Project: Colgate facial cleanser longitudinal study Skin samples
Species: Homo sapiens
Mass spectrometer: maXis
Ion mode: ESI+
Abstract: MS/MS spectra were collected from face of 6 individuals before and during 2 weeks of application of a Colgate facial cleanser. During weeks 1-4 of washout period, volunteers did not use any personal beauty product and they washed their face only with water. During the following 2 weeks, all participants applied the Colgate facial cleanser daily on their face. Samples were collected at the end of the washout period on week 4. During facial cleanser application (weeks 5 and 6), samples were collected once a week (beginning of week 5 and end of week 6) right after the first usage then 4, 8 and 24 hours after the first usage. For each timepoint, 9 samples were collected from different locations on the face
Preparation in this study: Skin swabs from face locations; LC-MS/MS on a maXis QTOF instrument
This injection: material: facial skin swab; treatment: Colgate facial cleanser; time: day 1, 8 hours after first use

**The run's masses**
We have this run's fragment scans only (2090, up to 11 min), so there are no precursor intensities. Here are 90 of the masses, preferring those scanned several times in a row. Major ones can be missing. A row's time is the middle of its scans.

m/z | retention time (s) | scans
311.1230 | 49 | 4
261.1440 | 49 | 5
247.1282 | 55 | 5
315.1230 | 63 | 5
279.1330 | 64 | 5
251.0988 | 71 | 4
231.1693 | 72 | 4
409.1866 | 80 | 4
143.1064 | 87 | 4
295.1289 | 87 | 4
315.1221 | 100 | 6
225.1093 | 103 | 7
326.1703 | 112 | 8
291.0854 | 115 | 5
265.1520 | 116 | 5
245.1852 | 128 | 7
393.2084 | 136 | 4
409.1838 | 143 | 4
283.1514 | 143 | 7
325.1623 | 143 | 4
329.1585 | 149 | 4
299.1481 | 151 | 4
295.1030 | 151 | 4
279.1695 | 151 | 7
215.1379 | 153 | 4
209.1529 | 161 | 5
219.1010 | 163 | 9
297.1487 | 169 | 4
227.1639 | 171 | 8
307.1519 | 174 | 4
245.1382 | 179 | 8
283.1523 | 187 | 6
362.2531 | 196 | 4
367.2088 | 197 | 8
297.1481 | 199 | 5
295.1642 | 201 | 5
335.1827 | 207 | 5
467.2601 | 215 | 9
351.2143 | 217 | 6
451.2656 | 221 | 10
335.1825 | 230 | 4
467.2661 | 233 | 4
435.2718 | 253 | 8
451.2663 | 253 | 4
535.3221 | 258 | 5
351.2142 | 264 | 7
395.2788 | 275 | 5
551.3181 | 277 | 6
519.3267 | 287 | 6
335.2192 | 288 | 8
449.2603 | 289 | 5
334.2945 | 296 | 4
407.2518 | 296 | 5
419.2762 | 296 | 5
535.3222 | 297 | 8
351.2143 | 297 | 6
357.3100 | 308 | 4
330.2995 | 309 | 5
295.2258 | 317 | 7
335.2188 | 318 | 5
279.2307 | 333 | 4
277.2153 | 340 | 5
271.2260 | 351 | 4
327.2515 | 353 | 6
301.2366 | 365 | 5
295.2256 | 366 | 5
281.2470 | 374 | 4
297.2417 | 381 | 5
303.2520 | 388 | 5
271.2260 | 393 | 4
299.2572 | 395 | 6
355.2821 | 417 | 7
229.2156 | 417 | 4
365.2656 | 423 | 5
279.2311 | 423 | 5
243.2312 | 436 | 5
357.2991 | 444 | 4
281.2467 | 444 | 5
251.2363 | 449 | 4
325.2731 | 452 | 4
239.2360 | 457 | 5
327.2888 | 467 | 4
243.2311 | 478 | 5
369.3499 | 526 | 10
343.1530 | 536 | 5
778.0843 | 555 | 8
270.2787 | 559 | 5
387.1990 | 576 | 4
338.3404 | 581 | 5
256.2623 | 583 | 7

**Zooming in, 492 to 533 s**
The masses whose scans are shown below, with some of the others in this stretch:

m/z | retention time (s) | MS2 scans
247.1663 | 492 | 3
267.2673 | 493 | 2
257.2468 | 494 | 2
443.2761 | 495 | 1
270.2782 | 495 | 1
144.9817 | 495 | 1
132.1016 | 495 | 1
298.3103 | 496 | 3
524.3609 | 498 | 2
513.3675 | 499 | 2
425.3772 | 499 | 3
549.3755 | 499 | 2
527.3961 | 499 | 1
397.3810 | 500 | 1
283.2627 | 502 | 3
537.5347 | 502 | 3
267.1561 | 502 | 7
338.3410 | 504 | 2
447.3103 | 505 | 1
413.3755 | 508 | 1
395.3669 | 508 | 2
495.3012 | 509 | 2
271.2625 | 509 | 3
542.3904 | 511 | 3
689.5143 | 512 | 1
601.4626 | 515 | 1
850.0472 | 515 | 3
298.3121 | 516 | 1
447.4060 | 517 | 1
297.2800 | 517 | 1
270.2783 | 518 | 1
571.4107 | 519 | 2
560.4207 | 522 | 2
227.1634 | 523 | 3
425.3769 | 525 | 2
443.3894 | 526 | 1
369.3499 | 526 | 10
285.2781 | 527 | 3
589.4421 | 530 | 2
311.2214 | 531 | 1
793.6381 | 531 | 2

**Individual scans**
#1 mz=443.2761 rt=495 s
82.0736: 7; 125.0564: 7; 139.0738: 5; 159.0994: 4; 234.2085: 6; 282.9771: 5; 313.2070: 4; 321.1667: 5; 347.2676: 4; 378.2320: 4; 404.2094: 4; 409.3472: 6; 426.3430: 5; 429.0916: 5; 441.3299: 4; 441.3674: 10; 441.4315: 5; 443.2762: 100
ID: Ion formula probably C25H40NaO5+. This ion alone may not settle the call.

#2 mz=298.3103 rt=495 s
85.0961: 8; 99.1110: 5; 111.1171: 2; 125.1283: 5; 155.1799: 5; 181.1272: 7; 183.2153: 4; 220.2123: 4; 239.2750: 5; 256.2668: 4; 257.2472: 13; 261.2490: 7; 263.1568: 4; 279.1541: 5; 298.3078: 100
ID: Composition C19H40NO+; not identified further. This scan alone may not settle the call.

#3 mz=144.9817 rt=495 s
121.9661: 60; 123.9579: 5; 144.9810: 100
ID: Ion formula probably C2H7ClO3P+. This scan alone may not settle the call.

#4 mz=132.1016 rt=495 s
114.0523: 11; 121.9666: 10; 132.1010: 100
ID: Composition C6H14NO2+; not identified further.

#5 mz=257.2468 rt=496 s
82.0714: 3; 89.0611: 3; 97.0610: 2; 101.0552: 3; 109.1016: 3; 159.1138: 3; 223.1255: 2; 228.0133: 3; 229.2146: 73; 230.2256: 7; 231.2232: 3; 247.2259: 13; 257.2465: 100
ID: [M+H]+ of C16H32O2; a weak lead is Ethyl myristate, CCCCCCCCCCCCCC(=O)OCC or something close to it. Confidence 0.66. Class: Fatty Acyls.
Fragment ions: 109.1016 C8H13+; 229.2146 C14H29O2+; 257.2465 precursor

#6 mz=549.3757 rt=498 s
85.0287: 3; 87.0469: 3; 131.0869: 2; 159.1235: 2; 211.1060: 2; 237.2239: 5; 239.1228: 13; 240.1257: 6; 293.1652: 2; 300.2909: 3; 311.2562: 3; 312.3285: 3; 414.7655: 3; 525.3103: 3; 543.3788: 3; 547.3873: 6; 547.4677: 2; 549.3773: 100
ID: Low-mass fragments fit 159.1235 C6H15N4O+, 85.0287 C4H5O2+.

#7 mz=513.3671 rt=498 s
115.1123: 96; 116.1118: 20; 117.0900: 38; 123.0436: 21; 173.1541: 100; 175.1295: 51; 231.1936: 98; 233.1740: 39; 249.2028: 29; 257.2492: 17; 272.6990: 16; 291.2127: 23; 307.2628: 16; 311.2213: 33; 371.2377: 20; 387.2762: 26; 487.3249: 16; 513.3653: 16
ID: Low-mass fragments fit 123.0436 C7H7O2+.

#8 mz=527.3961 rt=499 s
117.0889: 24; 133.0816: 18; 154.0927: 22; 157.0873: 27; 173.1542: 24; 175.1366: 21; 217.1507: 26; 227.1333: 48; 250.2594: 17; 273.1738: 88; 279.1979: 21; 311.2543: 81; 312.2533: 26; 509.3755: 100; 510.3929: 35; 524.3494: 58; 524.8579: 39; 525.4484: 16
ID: Not annotated.

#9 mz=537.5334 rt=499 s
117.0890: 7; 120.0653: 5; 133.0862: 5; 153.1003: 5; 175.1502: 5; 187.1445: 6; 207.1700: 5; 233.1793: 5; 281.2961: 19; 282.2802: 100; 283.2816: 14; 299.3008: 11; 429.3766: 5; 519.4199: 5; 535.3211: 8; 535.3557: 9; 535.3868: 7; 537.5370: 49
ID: Composition C34H69N2O2+; not identified further. This scan alone may not settle the call.

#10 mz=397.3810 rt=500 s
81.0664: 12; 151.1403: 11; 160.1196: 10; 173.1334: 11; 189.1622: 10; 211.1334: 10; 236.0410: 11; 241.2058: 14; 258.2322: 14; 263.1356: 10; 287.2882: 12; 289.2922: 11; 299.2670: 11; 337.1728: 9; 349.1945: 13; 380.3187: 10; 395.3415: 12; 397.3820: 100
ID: Ion formula probably C29H49+. This scan alone may not settle the call.

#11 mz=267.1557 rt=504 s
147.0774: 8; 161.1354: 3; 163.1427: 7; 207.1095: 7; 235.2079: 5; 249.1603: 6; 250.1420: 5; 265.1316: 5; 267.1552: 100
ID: Composition C13H24NaO4+; not identified further. This scan alone may not settle the call.

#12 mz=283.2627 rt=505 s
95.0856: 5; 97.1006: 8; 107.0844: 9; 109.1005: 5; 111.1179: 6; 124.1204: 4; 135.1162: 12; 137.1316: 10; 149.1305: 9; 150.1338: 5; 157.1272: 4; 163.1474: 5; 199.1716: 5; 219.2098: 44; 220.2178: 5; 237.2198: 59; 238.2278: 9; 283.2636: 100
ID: Likely formula C18H34O2 ([M+H]+, ion C18H35O2+). Confidence 0.86. Class: Fatty Acyls.
Fragment ions: 95.0856 C7H11+; 97.1006 C7H13+; 107.0844 C8H11+; 109.1005 C8H13+; 135.1162 C10H15+; 137.1316 C10H17+; 219.2098 C16H27+; 237.2198 C16H29O+; 283.2636 precursor

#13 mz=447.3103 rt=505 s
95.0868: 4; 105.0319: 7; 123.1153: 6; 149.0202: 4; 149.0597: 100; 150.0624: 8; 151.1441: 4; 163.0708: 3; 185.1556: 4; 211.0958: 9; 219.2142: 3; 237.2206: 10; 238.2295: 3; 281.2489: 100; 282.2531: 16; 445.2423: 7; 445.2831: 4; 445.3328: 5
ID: Composition C27H43O5+; not identified further. This scan alone may not settle the call.

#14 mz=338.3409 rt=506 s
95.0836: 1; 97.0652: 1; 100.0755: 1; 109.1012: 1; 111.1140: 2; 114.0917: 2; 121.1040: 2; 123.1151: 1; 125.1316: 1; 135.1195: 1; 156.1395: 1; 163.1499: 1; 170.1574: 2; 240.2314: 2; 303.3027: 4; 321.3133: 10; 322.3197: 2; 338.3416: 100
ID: Probably FA 22:1 amide, C22H43NO, as [M+H]+. Confidence 0.75.
Fragment ions: 97.0652 C6H9O+; 100.0755 C5H10NO+; 109.1012 C8H13+; 114.0917 C6H12NO+; 125.1316 C9H17+; 240.2314 C15H30NO+; 303.3027 C22H39+; 321.3133 C22H41O+; 338.3416 precursor

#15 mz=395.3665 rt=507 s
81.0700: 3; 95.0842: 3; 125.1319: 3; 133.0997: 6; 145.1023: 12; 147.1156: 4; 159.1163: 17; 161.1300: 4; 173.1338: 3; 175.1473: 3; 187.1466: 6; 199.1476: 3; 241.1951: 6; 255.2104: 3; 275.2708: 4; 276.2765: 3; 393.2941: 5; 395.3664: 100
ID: Ion formula probably C29H47+. Confidence 0.60.
Fragment ions: 81.0700 C6H9+; 125.1319 C9H17+; 147.1156 C11H15+; 159.1163 C12H15+; 175.1473 C13H19+; 187.1466 C14H19+; 199.1476 C15H19+; 241.1951 C18H25+; 255.2104 C19H27+; 395.3664 precursor

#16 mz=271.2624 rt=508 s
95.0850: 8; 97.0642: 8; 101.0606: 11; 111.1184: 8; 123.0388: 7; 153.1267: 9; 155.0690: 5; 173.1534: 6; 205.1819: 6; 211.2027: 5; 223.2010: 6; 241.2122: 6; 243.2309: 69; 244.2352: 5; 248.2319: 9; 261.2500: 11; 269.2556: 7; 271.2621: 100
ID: Likely formula C17H34O2 ([M+H]+, ion C17H35O2+). Confidence 0.96. Class: Fatty Acyls.
Candidates for C17H34O2 [M+H]+, with the chance of each: 46% Ethyl pentadecanoate, CCCCCCCCCCCCCCC(=O)OCC; 54% none of these
Fragment ions: 95.0850 C7H11+; 97.0642 C6H9O+; 173.1534 C10H21O2+; 243.2309 C15H31O2+; 271.2621 precursor

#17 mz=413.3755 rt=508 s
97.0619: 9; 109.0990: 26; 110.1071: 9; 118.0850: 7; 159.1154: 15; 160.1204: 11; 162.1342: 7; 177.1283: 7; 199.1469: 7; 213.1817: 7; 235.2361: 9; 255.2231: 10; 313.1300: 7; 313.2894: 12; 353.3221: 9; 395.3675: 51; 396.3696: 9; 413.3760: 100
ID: Composition C29H49O+; not identified further.

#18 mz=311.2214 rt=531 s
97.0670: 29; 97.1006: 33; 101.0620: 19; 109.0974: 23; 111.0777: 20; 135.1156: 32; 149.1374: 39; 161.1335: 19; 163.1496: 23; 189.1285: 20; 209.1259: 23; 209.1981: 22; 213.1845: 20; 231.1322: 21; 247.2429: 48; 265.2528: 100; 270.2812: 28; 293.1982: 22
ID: Ion formula probably C18H31O4+. This scan alone may not settle the call. Much of the strong signal is not assigned to this ion.

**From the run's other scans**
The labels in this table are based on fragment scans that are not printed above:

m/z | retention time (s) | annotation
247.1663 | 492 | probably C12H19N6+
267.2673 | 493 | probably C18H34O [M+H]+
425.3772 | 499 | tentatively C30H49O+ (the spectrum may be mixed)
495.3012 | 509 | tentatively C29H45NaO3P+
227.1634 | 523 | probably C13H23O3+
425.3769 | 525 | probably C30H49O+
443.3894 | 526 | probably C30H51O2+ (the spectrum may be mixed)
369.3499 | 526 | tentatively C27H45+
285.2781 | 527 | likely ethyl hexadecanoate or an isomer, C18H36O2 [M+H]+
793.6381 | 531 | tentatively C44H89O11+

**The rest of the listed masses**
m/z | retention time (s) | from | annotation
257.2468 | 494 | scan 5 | tentatively Ethyl myristate or an isomer, C16H32O2 [M+H]+
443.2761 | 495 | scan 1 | tentatively C25H40NaO5+
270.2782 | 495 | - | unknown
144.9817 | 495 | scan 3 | tentatively C2H7ClO3P+
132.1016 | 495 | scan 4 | probably C6H14NO2+
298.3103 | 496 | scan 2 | probably C19H40NO+
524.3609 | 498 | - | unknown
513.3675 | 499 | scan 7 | unknown
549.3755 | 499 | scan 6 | unknown
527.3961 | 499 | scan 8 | unknown
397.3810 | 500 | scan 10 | tentatively C29H49+
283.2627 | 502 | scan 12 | probably C18H34O2 [M+H]+
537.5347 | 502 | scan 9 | probably C34H69N2O2+
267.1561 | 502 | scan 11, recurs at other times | probably C13H24NaO4+ (perhaps background, or a peak's tail)
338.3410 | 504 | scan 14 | likely FA 22:1 amide, C22H43NO [M+H]+, usually a lab contaminant
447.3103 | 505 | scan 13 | probably C27H43O5+
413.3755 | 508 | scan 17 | probably C29H49O+
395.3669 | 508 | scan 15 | tentatively C29H47+
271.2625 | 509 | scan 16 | probably C17H34O2 [M+H]+
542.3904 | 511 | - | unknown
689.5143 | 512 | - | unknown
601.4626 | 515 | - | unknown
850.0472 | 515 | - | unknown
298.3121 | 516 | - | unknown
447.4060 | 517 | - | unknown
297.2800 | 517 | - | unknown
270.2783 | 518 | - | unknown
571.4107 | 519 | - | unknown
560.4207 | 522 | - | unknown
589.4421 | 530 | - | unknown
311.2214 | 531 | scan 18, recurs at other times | tentatively C18H31O4+ (the spectrum may be mixed) (perhaps background, or a peak's tail)